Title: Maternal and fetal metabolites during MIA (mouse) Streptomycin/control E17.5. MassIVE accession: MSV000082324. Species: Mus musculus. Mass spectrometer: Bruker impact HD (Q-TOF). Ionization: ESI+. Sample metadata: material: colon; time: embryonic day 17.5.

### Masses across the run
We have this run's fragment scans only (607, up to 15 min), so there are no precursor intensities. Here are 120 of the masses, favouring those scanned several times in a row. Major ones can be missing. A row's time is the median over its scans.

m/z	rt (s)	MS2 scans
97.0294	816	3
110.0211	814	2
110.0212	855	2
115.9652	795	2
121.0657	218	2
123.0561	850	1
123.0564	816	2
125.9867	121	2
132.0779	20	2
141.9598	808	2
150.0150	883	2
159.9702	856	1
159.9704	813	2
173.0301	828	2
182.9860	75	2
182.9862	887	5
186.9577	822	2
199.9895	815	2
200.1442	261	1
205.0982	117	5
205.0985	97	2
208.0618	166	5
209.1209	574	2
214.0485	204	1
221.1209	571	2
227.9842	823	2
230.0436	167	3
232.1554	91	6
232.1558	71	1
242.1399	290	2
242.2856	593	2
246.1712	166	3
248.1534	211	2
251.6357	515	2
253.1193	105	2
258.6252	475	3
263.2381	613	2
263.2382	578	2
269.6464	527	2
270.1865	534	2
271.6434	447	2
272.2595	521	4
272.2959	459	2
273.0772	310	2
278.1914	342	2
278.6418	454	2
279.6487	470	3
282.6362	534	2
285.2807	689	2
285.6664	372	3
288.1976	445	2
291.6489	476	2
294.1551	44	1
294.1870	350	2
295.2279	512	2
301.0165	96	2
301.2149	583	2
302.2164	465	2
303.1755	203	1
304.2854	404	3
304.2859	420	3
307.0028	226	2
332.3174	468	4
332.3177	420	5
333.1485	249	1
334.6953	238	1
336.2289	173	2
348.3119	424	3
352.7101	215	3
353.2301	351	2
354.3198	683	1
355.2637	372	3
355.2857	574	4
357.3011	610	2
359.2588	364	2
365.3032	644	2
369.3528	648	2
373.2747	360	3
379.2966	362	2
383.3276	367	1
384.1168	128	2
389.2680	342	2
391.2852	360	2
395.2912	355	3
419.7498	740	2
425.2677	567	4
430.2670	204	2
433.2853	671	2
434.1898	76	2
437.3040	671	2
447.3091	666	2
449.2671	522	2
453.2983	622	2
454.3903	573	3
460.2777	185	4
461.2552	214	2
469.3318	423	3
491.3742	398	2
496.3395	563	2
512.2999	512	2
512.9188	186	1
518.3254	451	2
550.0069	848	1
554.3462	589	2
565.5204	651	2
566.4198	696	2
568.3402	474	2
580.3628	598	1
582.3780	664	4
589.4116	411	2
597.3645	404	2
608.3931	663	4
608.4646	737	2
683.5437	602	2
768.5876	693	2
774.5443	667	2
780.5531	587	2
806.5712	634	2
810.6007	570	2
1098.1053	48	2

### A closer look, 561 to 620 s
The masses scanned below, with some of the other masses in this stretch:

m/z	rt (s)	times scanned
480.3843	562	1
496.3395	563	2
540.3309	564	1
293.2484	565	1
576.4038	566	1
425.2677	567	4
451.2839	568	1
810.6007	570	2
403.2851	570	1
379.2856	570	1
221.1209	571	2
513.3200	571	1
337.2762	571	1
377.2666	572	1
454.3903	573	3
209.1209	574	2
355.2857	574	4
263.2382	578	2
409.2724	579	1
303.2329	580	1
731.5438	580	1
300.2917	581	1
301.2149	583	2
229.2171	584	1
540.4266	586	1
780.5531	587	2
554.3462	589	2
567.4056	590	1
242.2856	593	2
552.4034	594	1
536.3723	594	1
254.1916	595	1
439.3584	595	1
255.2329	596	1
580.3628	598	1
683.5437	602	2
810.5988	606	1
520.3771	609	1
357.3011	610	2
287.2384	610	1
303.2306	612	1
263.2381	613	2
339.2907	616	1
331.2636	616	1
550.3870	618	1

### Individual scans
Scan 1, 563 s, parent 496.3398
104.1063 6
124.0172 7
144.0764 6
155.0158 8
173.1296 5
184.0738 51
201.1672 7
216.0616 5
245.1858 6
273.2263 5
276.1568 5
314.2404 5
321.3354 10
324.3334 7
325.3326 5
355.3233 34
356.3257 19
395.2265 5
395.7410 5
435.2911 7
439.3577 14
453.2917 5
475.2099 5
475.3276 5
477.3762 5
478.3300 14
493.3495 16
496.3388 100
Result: Best ion formula, uncertain: C24H51NO7P+. (p = 0.84). Class: Glycerophospholipids.
Peak assignments: 496.3388 C24H51NO7P+ (precursor) | 478.3300 C24H49NO6P+ | 435.2911 C22H44O6P+ | 355.3233 C22H43O3+ | 184.0738 C5H15NO4P+ | 124.0172 C2H7NO3P+

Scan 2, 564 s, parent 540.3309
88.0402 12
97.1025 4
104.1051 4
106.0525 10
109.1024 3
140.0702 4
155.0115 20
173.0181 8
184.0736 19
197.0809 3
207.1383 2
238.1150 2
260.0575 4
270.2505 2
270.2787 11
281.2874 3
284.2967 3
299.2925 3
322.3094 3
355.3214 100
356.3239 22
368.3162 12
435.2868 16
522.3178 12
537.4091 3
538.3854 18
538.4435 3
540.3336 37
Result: Probably LPS 19:0, C25H50NO9P, as [M+H]+. (p = 0.85).
Peak assignments: 540.3336 C25H51NO9P+ (precursor) | 368.3162 C22H42NO3+ | 355.3214 C22H43O3+ | 184.0736 C5H15NO4P+ | 155.0115 C3H8O5P+ | 88.0402 C3H6NO2+

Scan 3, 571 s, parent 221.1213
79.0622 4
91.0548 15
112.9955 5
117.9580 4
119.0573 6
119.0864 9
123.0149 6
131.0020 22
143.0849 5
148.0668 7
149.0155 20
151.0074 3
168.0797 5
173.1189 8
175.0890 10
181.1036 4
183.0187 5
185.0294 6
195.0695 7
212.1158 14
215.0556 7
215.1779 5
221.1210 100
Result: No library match. Formula: undetermined. Precursor loses CH4S to 173.1189.

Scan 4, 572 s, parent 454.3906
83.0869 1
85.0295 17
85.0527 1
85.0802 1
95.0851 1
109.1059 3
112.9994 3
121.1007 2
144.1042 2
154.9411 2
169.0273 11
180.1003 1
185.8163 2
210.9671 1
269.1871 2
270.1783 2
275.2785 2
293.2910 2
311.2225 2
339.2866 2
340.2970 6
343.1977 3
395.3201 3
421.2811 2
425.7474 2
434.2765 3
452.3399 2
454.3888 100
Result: Fragments are those of a acylcarnitine. Mass fits CAR 20:1, C27H51NO4, as [M+H]+. Double-bond position and branching are not determined.
Peak assignments: 454.3888 C27H52NO4+ (precursor) | 395.3201 C24H43O4+ | 311.2225 C18H31O4+ | 144.1042 C7H14NO2+ | 121.1007 C9H13+ | 95.0851 C7H11+ | 85.0295 C4H5O2+ | 83.0869 C6H11+

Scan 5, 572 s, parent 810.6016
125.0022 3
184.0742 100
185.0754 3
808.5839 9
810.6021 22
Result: Lipid: PC 38:4 (C46H84NO8P, [M+H]+).
Peak assignments: 810.6021 C46H85NO8P+ (precursor) | 184.0742 C5H15NO4P+

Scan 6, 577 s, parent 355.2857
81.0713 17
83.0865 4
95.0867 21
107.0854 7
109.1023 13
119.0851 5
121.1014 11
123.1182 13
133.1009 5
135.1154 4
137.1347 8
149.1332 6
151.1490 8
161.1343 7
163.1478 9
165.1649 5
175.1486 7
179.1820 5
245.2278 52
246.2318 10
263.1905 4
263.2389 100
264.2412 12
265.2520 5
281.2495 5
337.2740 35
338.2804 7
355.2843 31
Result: MG 18:2, C21H38O4, [M+H]+ (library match). Double-bond position and branching are not determined. (monoacylglycerol).
Peak assignments: 355.2843 C21H39O4+ (precursor) | 337.2740 C21H37O3+ | 281.2495 C18H33O2+ | 263.2389 C18H31O+ | 245.2278 C18H29+ | 179.1820 C13H23+ | 175.1486 C13H19+ | 165.1649 C12H21+ | 161.1343 C12H17+ | 151.1490 C11H19+ | 149.1332 C11H17+ | 137.1347 C10H17+ | 133.1009 C10H13+ | 123.1182 C9H15+ | 121.1014 C9H13+ | 119.0851 C9H11+ | 109.1023 C8H13+ | 107.0854 C8H11+ | 95.0867 C7H11+ | 83.0865 C6H11+ | 81.0713 C6H9+

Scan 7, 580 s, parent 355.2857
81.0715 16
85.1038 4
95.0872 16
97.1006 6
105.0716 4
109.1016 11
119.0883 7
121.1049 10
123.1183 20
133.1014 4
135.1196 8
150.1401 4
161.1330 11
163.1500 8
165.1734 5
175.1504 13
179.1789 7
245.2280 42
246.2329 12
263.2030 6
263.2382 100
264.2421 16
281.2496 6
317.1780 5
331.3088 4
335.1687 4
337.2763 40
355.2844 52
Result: C21H38O4, [M+H]+: MG 18:2 or an isomer (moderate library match). (monoacylglycerol).
Peak assignments: 355.2844 C21H39O4+ (precursor) | 337.2763 C21H37O3+ | 281.2496 C18H33O2+ | 263.2382 C18H31O+ | 245.2280 C18H29+ | 175.1504 C13H19+ | 163.1500 C12H19+ | 161.1330 C12H17+ | 133.1014 C10H13+ | 123.1183 C9H15+ | 109.1016 C8H13+ | 105.0716 C8H9+ | 97.1006 C7H13+ | 95.0872 C7H11+ | 81.0715 C6H9+

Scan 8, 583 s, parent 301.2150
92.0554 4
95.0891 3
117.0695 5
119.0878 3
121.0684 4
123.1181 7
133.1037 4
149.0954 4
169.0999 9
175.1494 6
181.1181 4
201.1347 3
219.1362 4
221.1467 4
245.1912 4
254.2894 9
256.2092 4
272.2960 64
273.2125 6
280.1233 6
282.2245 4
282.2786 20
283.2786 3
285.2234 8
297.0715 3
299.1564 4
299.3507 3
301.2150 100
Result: The ion is C18H30NaO2+. Another ion of the same compound would help confirm this.

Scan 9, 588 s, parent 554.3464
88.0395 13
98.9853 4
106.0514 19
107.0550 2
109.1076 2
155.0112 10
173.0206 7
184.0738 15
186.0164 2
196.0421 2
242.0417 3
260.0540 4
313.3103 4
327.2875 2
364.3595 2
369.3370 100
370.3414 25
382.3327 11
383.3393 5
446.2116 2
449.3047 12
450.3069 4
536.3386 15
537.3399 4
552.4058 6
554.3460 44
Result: Lipid LPS 20:0 (C26H52NO9P, [M+H]+); chains and positions are not fixed. (p = 0.91).
Peak assignments: 554.3460 C26H53NO9P+ (precursor) | 536.3386 C26H51NO8P+ | 449.3047 C23H46O6P+ | 382.3327 C23H44NO3+ | 369.3370 C23H45O3+ | 313.3103 C20H41O2+ | 260.0540 C6H15NO8P+ | 184.0738 C5H15NO4P+ | 155.0112 C3H8O5P+ | 106.0514 C3H8NO3+ | 98.9853 H4O4P+ | 88.0395 C3H6NO2+

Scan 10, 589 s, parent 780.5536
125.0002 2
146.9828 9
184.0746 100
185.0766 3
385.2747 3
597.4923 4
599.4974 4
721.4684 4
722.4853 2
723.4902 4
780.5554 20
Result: Likely formula C44H78NO8P ([M+H]+, ion C44H79NO8P+). (p = 0.95). Class: Glycerophospholipids.
Peak assignments: 780.5554 C44H79NO8P+ (precursor) | 184.0746 C5H15NO4P+

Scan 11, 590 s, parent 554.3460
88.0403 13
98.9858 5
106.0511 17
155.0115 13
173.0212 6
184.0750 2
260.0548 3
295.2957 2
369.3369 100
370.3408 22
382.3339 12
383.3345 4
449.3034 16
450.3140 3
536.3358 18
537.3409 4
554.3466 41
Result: Lipid LPS 20:0 (C26H52NO9P, [M+H]+); chains and positions are not fixed. (p = 0.93).
Peak assignments: 554.3466 C26H53NO9P+ (precursor) | 536.3358 C26H51NO8P+ | 449.3034 C23H46O6P+ | 382.3339 C23H44NO3+ | 369.3369 C23H45O3+ | 173.0212 C3H10O6P+ | 155.0115 C3H8O5P+ | 106.0511 C3H8NO3+ | 98.9858 H4O4P+ | 88.0403 C3H6NO2+

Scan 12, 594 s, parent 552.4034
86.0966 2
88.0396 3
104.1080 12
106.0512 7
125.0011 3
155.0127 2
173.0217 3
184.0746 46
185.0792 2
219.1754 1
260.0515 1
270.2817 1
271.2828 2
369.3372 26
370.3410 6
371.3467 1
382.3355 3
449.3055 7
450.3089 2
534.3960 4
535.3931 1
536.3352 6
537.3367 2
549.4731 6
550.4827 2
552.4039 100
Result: Fragments are those of a lysophosphatidylcholine. Mass fits LPC 20:0, C28H58NO7P, as [M+H]+.
Peak assignments: 552.4039 C28H59NO7P+ (precursor) | 534.3960 C28H57NO6P+ | 449.3055 C23H46O6P+ | 382.3355 C23H44NO3+ | 369.3372 C23H45O3+ | 184.0746 C5H15NO4P+ | 173.0217 C3H10O6P+ | 125.0011 C2H6O4P+ | 106.0512 C3H8NO3+ | 104.1080 C5H14NO+ | 88.0396 C3H6NO2+

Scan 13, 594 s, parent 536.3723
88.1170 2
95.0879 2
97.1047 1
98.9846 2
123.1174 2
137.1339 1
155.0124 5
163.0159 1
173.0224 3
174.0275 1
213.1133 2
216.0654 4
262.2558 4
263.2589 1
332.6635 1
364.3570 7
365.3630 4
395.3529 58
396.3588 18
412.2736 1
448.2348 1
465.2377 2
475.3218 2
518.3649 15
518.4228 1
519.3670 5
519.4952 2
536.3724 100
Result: [M+H]+ of LPE 22:1, C27H54NO7P (rule-based lipid annotation).
Peak assignments: 536.3724 C27H55NO7P+ (precursor) | 518.3649 C27H53NO6P+ | 475.3218 C25H48O6P+ | 395.3529 C25H47O3+ | 364.3570 C24H46NO+ | 262.2558 C18H32N+ | 173.0224 C3H10O6P+ | 155.0124 C3H8O5P+

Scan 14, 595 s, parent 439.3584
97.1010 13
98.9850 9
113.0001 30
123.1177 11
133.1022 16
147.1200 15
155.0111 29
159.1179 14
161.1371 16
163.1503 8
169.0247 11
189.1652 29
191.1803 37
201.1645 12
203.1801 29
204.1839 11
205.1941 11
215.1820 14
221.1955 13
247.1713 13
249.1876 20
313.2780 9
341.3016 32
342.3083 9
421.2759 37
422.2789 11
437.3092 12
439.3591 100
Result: The ion is C30H47O2+.

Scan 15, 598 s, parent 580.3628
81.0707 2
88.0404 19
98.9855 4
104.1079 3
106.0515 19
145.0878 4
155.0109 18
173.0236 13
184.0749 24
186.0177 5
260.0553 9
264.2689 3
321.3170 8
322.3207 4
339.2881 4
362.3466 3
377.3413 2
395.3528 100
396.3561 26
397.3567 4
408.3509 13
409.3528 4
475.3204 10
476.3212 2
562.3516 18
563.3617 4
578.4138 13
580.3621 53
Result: A weak lead: LPS 22:1, C28H54NO9P, [M+H]+. (p = 0.65).
Peak assignments: 580.3621 C28H55NO9P+ (precursor) | 562.3516 C28H53NO8P+ | 475.3204 C25H48O6P+ | 408.3509 C25H46NO3+ | 395.3528 C25H47O3+ | 321.3170 C22H41O+ | 186.0177 C3H9NO6P+ | 184.0749 C5H15NO4P+ | 155.0109 C3H8O5P+ | 106.0515 C3H8NO3+ | 98.9855 H4O4P+ | 88.0404 C3H6NO2+

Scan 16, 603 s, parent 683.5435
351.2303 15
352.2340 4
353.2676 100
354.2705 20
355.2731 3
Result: The ion is C38H76NaO8+. A better scan would help confirm this. (p = 0.95).
Peak assignments: 353.2676 C19H38NaO4+

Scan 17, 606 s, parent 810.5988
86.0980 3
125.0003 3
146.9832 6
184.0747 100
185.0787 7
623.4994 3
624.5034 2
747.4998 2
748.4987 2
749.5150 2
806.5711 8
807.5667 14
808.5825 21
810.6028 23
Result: Likely formula C46H84NO8P ([M+H]+, ion C46H85NO8P+). (p = 0.91). Class: Glycerophospholipids. A better scan would help confirm this.
Peak assignments: 810.6028 C46H85NO8P+ (precursor) | 184.0747 C5H15NO4P+

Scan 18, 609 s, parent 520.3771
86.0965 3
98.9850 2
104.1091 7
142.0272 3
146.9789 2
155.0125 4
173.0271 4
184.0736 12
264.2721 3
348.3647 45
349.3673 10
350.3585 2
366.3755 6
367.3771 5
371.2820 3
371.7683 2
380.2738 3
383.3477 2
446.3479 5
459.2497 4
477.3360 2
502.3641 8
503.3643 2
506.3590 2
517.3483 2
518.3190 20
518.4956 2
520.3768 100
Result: Best ion formula, uncertain: C27H55NO6P+. (p = 0.57). Class: Glycerophospholipids.
Peak assignments: 520.3768 C27H55NO6P+ (precursor) | 477.3360 C25H50O6P+ | 366.3755 C24H48NO+ | 348.3647 C24H46N+ | 264.2721 C18H34N+ | 184.0736 C5H15NO4P+ | 142.0272 C2H9NO4P+ | 98.9850 H4O4P+ | 86.0965 C5H12N+

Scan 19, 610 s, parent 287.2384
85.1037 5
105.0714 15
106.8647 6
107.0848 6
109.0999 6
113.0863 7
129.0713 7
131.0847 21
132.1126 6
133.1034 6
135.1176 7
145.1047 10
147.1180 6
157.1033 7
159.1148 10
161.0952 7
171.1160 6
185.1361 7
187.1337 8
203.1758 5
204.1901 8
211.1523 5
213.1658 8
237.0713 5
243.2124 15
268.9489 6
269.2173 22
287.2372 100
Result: Best ion formula, uncertain: C20H31O+.

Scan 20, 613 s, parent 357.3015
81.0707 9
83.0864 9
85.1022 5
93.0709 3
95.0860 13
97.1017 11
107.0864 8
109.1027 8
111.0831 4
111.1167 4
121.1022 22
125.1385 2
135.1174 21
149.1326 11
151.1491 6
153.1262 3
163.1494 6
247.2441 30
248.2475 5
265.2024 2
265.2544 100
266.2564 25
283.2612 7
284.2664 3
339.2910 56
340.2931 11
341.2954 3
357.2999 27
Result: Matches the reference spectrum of MG 18:1: C21H40O4, ion [M+H]+. Double-bond position and branching are not determined. Class: monoacylglycerol.
Peak assignments: 357.2999 C21H41O4+ (precursor) | 339.2910 C21H39O3+ | 265.2544 C18H33O+ | 247.2441 C18H31+ | 163.1494 C12H19+ | 151.1491 C11H19+ | 149.1326 C11H17+ | 135.1174 C10H15+ | 121.1022 C9H13+ | 111.1167 C8H15+ | 109.1027 C8H13+ | 107.0864 C8H11+ | 97.1017 C7H13+ | 95.0860 C7H11+ | 93.0709 C7H9+ | 85.1022 C6H13+ | 83.0864 C6H11+ | 81.0707 C6H9+

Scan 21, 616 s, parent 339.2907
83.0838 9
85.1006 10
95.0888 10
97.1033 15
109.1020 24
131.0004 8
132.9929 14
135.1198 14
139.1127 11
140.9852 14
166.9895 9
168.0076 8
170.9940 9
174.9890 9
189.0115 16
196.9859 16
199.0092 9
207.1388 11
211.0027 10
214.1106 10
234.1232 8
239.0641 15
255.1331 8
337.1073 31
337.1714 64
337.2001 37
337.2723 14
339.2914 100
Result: Best ion formula, uncertain: C21H39O3+. Much of the strong signal is not assigned to this ion.

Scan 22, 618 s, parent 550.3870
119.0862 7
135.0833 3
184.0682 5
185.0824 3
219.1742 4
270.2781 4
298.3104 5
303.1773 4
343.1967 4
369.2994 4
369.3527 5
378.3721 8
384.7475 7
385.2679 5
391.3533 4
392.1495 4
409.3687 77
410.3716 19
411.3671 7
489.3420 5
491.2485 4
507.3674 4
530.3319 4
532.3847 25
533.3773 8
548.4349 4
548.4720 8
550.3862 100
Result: Best ion formula, uncertain: C28H57NO7P+. (p = 0.80). Class: Glycerophospholipids.
Peak assignments: 550.3862 C28H57NO7P+ (precursor) | 409.3687 C26H49O3+ | 369.3527 C27H45+ | 369.2994 C22H41O4+ | 298.3104 C19H40NO+ | 219.1742 C15H23O+ | 185.0824 C9H13O4+ | 119.0862 C9H11+

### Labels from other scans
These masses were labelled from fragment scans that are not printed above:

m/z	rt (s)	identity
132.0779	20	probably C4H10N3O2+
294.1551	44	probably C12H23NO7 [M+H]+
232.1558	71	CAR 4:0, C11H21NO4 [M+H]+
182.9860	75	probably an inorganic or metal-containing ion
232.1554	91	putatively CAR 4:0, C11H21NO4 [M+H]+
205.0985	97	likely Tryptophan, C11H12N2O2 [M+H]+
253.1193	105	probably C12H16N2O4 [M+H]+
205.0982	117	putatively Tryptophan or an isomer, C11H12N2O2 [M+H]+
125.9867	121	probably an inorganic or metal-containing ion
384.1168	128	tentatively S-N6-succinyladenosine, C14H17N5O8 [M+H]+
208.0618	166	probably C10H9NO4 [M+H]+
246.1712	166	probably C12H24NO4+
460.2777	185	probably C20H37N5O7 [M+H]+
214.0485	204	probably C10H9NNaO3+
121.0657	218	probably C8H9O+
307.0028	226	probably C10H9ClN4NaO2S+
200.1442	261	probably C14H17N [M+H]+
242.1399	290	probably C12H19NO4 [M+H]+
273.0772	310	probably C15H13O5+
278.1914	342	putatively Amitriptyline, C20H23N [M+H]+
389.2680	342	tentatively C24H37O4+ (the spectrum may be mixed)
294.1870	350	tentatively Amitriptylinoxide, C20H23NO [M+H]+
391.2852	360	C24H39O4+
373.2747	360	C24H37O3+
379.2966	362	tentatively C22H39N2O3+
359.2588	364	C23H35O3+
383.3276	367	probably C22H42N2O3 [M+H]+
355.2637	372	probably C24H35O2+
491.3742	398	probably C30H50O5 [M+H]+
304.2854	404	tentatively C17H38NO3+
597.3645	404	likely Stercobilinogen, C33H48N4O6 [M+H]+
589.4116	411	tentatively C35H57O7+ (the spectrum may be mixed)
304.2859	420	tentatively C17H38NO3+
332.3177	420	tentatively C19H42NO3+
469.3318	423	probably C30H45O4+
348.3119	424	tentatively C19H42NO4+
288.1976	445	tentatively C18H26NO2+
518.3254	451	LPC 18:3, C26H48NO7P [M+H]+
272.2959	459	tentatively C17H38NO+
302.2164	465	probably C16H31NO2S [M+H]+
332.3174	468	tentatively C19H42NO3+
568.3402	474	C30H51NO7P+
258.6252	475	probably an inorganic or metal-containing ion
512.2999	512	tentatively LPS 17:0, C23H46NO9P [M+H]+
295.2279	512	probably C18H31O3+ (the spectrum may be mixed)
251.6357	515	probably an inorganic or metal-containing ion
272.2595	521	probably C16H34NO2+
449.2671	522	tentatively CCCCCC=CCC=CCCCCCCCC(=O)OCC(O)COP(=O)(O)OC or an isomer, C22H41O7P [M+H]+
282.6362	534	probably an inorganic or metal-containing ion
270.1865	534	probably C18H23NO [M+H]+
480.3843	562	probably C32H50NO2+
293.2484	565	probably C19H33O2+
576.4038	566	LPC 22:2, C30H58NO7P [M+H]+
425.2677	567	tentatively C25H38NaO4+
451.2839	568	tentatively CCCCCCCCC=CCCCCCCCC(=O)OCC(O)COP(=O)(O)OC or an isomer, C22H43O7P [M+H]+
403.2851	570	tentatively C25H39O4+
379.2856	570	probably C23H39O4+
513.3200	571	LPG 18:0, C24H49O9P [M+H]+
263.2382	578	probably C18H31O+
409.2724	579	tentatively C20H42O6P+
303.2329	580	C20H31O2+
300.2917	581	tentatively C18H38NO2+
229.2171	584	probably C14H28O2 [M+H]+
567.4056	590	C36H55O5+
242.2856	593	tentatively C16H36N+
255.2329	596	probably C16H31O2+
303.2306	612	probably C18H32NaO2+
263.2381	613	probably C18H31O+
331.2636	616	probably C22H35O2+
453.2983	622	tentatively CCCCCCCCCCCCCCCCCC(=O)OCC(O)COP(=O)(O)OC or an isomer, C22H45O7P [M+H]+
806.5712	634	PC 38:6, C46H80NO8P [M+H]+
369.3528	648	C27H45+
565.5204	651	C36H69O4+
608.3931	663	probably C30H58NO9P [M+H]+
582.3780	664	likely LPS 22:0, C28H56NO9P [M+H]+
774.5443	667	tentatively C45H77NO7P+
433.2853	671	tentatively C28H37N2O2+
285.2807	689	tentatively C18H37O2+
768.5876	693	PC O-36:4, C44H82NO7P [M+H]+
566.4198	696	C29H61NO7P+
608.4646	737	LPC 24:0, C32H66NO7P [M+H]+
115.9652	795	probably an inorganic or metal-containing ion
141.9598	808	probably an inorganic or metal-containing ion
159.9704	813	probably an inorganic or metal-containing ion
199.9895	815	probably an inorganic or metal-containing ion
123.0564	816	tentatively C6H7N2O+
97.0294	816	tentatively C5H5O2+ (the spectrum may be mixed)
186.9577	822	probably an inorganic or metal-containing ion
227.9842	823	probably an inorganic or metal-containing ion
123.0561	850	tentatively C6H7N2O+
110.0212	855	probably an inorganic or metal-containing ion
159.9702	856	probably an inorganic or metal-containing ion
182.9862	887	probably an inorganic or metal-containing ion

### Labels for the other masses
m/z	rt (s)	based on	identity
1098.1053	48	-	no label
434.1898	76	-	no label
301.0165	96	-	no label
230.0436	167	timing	probably [M+Na]+ of the molecule that gives 208.0618 (C10H9NO4)
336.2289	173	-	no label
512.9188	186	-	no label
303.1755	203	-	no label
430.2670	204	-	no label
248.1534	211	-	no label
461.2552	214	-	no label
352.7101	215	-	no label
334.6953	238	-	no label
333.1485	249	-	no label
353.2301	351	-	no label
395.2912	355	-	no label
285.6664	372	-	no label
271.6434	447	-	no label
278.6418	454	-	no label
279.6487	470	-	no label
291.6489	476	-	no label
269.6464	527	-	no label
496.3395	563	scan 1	tentatively C24H51NO7P+
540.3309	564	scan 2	likely LPS 19:0, C25H50NO9P [M+H]+
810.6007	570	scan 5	PC 38:4, C46H84NO8P [M+H]+
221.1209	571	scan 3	no label
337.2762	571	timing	probably [M+H-H2O]+ of the molecule that gives 355.2857 (putatively MG 18:2)
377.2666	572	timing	probably [M+Na]+ of the molecule that gives 355.2857 (putatively MG 18:2)
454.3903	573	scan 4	CAR 20:1, C27H51NO4 [M+H]+
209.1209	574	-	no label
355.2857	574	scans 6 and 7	putatively MG 18:2, C21H38O4 [M+H]+
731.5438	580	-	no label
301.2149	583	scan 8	probably C18H30NaO2+
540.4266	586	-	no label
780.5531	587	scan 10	probably C44H78NO8P [M+H]+
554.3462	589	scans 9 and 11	LPS 20:0, C26H52NO9P [M+H]+
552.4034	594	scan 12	LPC 20:0, C28H58NO7P [M+H]+
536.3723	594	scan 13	LPE 22:1, C27H54NO7P [M+H]+
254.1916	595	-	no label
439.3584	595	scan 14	probably C30H47O2+
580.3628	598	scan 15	tentatively LPS 22:1, C28H54NO9P [M+H]+
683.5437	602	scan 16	probably C38H76NaO8+
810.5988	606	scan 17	probably C46H84NO8P [M+H]+
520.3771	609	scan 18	tentatively C27H55NO6P+
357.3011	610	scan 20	putatively MG 18:1, C21H40O4 [M+H]+
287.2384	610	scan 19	tentatively C20H31O+
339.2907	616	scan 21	tentatively C21H39O3+ (the spectrum may be mixed)
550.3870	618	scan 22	tentatively C28H57NO7P+
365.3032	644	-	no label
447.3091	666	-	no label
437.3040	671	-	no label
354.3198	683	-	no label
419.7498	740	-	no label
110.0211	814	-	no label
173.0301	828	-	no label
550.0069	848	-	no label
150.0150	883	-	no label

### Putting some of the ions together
- At 166 s, 2 masses probably come from one molecule, C10H9NO4: 208.0618 [M+H]+ and 230.0436 [M+Na]+.
- At 574 s, 3 masses probably come from one molecule, putatively MG 18:2 (C21H38O4): 355.2857 [M+H]+, 377.2666 [M+Na]+ and 337.2762 [M+H-H2O]+.